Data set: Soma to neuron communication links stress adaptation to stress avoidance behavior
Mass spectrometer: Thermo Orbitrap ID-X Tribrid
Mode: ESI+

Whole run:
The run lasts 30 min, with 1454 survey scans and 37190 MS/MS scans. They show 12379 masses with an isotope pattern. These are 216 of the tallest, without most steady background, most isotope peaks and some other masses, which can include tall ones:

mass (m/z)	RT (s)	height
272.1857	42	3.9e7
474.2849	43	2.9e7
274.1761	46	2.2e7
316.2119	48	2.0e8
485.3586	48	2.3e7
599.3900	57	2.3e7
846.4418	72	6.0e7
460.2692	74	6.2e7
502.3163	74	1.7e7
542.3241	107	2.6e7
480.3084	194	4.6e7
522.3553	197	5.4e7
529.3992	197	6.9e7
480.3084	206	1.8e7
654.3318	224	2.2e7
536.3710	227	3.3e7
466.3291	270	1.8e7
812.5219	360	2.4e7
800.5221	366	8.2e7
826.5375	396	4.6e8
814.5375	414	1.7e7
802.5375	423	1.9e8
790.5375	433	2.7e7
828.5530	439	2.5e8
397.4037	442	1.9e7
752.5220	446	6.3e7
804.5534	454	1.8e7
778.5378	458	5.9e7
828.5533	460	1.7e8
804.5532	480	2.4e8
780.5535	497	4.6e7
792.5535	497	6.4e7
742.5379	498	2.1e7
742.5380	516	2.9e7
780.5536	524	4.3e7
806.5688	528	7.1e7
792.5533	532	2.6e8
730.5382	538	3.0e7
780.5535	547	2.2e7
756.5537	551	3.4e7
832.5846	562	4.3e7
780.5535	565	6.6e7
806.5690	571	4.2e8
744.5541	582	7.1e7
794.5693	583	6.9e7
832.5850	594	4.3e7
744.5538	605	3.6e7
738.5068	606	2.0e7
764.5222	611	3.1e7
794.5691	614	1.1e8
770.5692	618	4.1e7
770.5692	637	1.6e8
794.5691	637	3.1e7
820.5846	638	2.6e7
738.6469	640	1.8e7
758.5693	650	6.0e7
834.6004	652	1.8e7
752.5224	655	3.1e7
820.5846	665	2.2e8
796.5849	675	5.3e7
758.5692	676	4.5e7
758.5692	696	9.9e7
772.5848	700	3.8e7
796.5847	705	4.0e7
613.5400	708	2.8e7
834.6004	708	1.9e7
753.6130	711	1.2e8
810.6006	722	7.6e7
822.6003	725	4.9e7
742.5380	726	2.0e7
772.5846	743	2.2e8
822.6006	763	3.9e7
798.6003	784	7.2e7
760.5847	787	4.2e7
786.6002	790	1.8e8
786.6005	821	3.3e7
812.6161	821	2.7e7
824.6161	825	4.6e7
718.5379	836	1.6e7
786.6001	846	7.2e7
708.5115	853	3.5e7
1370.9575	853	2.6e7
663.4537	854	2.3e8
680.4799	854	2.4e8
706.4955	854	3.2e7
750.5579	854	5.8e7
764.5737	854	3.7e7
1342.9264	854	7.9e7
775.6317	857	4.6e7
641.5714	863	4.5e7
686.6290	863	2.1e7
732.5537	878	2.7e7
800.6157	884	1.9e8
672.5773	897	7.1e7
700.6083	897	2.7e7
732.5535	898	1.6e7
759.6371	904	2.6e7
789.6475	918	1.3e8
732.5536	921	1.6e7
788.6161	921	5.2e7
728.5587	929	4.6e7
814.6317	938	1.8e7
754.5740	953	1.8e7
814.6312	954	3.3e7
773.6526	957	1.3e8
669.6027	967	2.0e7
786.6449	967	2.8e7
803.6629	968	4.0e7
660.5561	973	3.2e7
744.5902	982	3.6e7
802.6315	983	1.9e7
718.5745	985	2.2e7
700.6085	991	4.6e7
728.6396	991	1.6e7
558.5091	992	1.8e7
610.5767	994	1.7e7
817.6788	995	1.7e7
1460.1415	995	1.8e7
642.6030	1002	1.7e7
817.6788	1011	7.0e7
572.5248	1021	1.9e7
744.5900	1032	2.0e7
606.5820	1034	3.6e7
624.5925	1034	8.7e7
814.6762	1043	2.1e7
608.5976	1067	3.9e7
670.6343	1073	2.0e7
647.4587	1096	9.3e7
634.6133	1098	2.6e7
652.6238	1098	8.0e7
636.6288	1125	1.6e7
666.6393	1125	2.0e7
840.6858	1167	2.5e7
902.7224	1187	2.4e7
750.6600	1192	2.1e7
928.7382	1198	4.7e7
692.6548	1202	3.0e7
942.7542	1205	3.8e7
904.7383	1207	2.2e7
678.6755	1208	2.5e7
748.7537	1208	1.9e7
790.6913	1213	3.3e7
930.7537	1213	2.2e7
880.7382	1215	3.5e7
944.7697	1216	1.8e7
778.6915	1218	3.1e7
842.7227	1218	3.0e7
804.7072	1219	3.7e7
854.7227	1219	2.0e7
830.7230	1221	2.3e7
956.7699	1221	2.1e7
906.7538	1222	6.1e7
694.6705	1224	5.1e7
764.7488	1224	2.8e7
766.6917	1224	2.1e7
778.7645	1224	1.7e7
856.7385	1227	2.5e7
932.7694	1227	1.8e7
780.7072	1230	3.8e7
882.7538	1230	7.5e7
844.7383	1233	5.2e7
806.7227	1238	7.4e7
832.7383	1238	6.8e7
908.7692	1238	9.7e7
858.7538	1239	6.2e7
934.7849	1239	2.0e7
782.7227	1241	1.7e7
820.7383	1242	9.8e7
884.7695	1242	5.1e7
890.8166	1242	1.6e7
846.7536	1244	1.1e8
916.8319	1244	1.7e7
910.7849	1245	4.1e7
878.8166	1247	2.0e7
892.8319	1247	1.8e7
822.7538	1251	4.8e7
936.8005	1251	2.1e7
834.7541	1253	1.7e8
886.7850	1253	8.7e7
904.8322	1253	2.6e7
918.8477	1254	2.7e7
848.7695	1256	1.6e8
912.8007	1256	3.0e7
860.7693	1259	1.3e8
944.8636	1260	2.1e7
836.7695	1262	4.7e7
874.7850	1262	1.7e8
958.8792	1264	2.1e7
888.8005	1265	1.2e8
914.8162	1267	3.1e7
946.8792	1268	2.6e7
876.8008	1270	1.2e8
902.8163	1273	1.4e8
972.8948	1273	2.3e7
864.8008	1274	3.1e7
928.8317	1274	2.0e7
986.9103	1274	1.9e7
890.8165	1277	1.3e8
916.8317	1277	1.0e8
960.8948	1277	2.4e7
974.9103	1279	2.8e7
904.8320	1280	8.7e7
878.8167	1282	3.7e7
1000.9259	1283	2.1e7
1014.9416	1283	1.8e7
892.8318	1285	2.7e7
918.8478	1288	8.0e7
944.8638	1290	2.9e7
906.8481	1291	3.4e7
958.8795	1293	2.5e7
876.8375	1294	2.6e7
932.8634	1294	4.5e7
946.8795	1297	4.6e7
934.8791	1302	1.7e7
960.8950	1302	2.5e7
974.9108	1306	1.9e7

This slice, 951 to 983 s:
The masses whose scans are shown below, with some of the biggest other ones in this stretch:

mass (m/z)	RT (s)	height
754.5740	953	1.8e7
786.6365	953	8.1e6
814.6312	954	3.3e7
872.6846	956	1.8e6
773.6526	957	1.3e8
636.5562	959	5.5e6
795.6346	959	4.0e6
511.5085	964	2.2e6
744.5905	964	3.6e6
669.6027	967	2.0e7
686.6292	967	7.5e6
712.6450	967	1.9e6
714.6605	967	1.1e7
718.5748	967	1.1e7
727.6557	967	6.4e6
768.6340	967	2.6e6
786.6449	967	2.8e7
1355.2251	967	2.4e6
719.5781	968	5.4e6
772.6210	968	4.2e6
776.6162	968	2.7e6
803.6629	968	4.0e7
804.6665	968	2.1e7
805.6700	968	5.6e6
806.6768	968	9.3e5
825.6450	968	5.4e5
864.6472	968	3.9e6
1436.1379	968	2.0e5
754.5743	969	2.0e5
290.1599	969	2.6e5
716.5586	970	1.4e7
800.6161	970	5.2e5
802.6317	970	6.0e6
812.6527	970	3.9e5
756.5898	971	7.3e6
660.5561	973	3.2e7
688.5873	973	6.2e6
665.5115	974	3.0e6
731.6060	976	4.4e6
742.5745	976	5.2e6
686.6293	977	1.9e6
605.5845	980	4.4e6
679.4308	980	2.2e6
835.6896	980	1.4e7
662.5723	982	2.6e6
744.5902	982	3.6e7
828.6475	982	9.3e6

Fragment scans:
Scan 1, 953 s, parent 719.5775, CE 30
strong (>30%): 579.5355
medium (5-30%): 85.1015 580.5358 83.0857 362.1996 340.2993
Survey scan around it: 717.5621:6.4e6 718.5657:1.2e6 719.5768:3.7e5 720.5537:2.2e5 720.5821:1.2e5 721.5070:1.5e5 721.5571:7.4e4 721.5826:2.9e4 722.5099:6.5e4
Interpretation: Ion formula C40H81NO7P+; adduct and structure open. What was isolated is the M+1 isotope of that ion.

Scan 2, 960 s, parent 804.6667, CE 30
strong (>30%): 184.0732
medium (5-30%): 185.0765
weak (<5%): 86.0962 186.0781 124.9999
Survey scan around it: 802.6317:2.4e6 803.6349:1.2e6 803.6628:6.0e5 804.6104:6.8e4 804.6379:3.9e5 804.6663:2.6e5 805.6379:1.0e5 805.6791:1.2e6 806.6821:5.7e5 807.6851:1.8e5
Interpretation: Tentative composition C45H92N2O7P+. What was isolated is the M+1 isotope of that ion. Estimated probability 0.70. The spectrum may be mixed.

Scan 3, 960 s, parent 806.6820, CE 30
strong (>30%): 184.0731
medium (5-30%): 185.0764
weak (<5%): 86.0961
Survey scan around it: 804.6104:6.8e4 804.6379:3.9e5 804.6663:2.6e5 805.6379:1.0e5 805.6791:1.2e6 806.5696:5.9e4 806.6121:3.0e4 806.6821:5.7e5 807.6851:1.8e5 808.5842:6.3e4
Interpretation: Likely the lipid SM 40:0;O3 (C45H93N2O7P, [M+H]+). What was isolated is the M+1 isotope of that ion. Estimated probability 0.78.

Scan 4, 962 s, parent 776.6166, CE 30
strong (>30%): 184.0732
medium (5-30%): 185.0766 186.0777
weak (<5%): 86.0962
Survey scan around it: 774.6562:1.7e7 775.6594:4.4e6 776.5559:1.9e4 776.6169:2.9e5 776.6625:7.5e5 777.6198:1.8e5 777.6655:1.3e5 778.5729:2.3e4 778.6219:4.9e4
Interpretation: [M+H]+ of PC 35:0, C43H86NO8P. Estimated probability 0.96.
Assigned peaks: 184.0732 = C5H15NO4P+

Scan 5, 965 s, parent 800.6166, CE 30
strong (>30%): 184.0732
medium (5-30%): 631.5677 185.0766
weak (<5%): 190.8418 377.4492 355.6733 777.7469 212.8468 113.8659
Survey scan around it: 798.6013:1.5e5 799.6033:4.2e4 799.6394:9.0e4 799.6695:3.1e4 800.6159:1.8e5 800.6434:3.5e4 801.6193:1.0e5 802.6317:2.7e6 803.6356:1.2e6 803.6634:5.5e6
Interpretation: Ion formula C45H87NO8P+; adduct and structure open. Estimated probability 0.99. Likely class: Glycerophospholipids.
Assigned peaks: 184.0732 = C5H15NO4P+; 631.5677 = C44H73NO+•

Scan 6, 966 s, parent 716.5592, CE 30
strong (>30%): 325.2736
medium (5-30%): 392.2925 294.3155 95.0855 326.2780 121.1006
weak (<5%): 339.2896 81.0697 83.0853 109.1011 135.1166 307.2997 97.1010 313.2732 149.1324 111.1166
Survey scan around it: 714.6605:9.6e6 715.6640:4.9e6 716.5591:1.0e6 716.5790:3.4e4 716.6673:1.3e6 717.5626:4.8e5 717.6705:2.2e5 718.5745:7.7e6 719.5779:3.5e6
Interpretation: Ion formula C40H79NO7P+; adduct and structure open. Estimated probability 0.99. Likely class: Glycerophospholipids.
Assigned peaks: 81.0697 = C6H9+; 83.0853 = C6H11+; 95.0855 = C7H11+; 109.1011 = C8H13+; 121.1006 = C9H13+; 294.3155 = C20H40N+; 325.2736 = C20H37O3+; 339.2896 = C21H39O3+; 392.2925 = C20H43NO4P+

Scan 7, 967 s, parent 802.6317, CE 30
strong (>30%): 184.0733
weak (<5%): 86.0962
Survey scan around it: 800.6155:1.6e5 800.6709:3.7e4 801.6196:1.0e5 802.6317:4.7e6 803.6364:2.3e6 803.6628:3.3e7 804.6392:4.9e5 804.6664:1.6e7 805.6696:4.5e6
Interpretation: [M+H]+ of PC 37:1, C45H88NO8P. Estimated probability 1.00.
Assigned peaks: 184.0733 = C5H15NO4P+

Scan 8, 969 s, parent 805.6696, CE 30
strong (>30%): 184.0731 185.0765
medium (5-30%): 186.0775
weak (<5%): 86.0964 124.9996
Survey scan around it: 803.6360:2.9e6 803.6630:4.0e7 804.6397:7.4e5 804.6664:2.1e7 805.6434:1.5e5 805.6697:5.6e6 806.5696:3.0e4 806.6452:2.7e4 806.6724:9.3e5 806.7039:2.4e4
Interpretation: Tentative composition C45H92N2O7P+. What was isolated is the M+2 isotope of that ion. Estimated probability 0.68.

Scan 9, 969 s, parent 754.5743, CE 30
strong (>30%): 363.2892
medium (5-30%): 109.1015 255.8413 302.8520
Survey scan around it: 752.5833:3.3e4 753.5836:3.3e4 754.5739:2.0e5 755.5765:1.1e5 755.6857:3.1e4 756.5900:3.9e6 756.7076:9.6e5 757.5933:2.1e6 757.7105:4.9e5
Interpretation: Ion formula C43H81NO7P+; adduct and structure open. Estimated probability 0.90. Likely class: Glycerophospholipids.
Assigned peaks: 109.1015 = C8H13+; 363.2892 = C23H39O3+

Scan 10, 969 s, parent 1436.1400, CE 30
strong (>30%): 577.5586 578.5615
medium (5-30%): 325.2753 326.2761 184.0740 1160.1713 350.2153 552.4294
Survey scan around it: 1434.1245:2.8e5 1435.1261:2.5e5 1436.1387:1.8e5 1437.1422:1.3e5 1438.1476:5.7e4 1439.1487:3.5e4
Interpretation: Tentative composition C80H161N2O14P2+. This ion alone may not settle the call. Some main peaks are unassigned, so the spectrum may be mixed.

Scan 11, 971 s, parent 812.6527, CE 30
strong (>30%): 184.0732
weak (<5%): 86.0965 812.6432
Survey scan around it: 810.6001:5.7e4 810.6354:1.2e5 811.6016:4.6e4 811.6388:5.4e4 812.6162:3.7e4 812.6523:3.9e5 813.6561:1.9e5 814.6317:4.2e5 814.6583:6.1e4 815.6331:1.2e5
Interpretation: Tentative composition C47H91NO7P+. Estimated probability 0.83.
Assigned peaks: 86.0965 = C5H12N+; 184.0732 = C5H15NO4P+; 812.6432 = C47H91NO7P+ (precursor)

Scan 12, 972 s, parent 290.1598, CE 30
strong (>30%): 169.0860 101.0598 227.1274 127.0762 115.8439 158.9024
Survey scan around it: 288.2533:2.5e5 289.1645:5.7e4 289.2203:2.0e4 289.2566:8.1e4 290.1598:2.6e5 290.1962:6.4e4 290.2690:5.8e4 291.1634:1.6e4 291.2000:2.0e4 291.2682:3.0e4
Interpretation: Ion formula C13H24NO6+; adduct and structure open. Estimated probability 0.95.
Assigned peaks: 101.0598 = C5H9O2+; 169.0860 = C9H13O3+; 227.1274 = C12H19O4+ loss of CH5NO2

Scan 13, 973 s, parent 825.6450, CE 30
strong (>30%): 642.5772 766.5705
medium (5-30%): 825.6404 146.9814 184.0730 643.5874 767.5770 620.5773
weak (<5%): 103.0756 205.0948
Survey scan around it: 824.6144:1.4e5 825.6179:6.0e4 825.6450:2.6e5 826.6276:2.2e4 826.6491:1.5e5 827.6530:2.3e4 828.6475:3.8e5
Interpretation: [M+Na]+ of SM 40:1;O3, C45H91N2O7P. Estimated probability 0.97.
Assigned peaks: 146.9814 = C2H5NaO4P+; 642.5772 = C40H77NNaO3+; 766.5705 = C42H82NNaO7P+ loss of C3H9N; 825.6404 = C45H91N2NaO7P+ (precursor)

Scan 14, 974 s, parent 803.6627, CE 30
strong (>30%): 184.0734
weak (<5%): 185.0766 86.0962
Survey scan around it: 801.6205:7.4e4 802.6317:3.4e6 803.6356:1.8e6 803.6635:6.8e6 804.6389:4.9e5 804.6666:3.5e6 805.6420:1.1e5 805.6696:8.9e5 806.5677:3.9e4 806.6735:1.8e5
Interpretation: Comes out with scan 13, and together they fit one molecule, C45H91N2O7P, as [M+Na]+ there and [M+H]+ here. The ion is then C45H92N2O7P+.
Assigned peaks: 184.0734 = C5H15NO4P+

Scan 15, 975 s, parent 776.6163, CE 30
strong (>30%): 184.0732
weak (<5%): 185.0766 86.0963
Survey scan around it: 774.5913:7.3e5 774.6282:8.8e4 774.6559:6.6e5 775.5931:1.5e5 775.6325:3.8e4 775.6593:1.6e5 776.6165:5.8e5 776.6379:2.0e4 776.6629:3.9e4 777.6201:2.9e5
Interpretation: [M+H]+ of PC 35:0, C43H86NO8P. Estimated probability 1.00.
Assigned peaks: 184.0732 = C5H15NO4P+

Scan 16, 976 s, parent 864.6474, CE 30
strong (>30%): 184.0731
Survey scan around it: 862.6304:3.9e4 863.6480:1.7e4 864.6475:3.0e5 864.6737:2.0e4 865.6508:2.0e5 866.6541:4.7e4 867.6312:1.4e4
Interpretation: Level 3: PC 42:5 | C50H90NO8P | [M+H]+.
Assigned peaks: 184.0731 = C5H15NO4P+

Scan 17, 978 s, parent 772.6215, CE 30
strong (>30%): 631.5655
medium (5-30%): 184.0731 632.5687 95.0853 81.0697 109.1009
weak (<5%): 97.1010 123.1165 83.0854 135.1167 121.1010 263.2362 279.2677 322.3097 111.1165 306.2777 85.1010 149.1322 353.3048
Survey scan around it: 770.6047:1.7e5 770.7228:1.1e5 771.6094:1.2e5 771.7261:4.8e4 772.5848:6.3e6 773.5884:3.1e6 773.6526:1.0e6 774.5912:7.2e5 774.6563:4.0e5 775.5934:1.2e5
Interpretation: Likely the lipid PC O-36:2 (C44H86NO7P, [M+H]+). A better scan would help confirm this. Estimated probability 0.86. The spectrum may be mixed.
Assigned peaks: 81.0697 = C6H9+; 95.0853 = C7H11+; 97.1010 = C7H13+; 109.1009 = C8H13+; 123.1165 = C9H15+; 184.0731 = C5H15NO4P+; 631.5655 = C41H75O4+

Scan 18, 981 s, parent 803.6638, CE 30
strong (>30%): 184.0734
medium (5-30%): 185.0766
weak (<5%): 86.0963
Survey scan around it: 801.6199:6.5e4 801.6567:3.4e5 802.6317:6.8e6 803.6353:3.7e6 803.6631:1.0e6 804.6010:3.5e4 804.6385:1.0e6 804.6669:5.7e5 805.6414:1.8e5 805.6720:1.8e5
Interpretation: Comes out with scan 13, and the two masses fit one molecule, C45H91N2O7P, as [M+Na]+ there and [M+H]+ here. That would make the ion C45H92N2O7P+.
Assigned peaks: 184.0734 = C5H15NO4P+

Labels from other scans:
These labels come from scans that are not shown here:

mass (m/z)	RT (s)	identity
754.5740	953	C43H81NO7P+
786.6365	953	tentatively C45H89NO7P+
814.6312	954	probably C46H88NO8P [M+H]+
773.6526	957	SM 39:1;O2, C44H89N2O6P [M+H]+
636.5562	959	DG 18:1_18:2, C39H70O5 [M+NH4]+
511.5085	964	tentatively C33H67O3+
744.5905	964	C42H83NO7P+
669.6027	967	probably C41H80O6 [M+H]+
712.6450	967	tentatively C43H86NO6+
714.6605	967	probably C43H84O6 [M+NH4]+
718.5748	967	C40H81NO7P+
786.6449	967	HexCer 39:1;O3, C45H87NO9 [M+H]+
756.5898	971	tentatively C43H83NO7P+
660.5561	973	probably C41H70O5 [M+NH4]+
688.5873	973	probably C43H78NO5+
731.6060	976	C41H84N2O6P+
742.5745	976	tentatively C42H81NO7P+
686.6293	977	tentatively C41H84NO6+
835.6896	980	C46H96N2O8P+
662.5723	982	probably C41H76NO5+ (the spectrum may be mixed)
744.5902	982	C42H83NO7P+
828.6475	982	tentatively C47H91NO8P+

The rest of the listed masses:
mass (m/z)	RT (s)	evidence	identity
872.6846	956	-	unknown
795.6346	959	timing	probably [M+Na]+ of the molecule that gives 773.6526 (SM 39:1;O2)
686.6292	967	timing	probably [M+NH4]+ of the molecule that gives 669.6027 (C41H80O6)
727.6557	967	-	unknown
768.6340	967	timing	probably [M+H-H2O]+ of the molecule that gives 786.6449 (HexCer 39:1;O3)
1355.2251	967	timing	probably [2M+NH4]+ of the molecule that gives 669.6027 (C41H80O6)
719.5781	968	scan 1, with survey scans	probably an isotope peak of 718.5748
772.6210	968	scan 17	likely PC O-36:2, C44H86NO7P [M+H]+ (the spectrum may be mixed)
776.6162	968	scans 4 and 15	PC 35:0, C43H86NO8P [M+H]+
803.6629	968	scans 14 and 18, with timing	probably [M+H]+ of the molecule that gives 825.6450 (SM 40:1;O3)
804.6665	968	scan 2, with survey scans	probably an isotope peak of 803.6629
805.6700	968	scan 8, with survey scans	probably an isotope peak of 803.6629
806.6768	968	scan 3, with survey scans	probably an isotope peak of 803.6629
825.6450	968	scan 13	SM 40:1;O3, C45H91N2O7P [M+Na]+
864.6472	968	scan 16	PC 42:5, C50H90NO8P [M+H]+
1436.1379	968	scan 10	tentatively C80H161N2O14P2+ (the spectrum may be mixed)
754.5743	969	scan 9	C43H81NO7P+
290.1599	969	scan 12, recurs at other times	C13H24NO6+ (perhaps background, or a peak's tail)
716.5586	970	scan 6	C40H79NO7P+
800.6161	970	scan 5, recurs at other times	C45H87NO8P+ (perhaps background, or a peak's tail)
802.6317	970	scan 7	PC 37:1, C45H88NO8P [M+H]+
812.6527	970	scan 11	tentatively C47H91NO7P+
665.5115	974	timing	probably [M+Na]+ of the molecule that gives 660.5561 (C41H70O5)
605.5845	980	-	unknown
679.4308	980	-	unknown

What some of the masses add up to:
- At 957 s, 2 masses probably come from one molecule, SM 39:1;O2 (C44H89N2O6P): 773.6526 [M+H]+ and 795.6346 [M+Na]+.
- At 967 s, 2 masses probably come from one molecule, HexCer 39:1;O3 (C45H87NO9): 786.6449 [M+H]+ and 768.6340 [M+H-H2O]+.
- At 967 s, 3 masses probably come from one molecule, C41H80O6: 669.6027 [M+H]+, 686.6292 [M+NH4]+ and 1355.2251 [2M+NH4]+.
- At 968 s, 2 masses probably come from one molecule, SM 40:1;O3 (C45H91N2O7P): 825.6450 [M+Na]+ and 803.6629 [M+H]+.
- At 973 s, 2 masses probably come from one molecule, C41H70O5: 660.5561 [M+NH4]+ and 665.5115 [M+Na]+.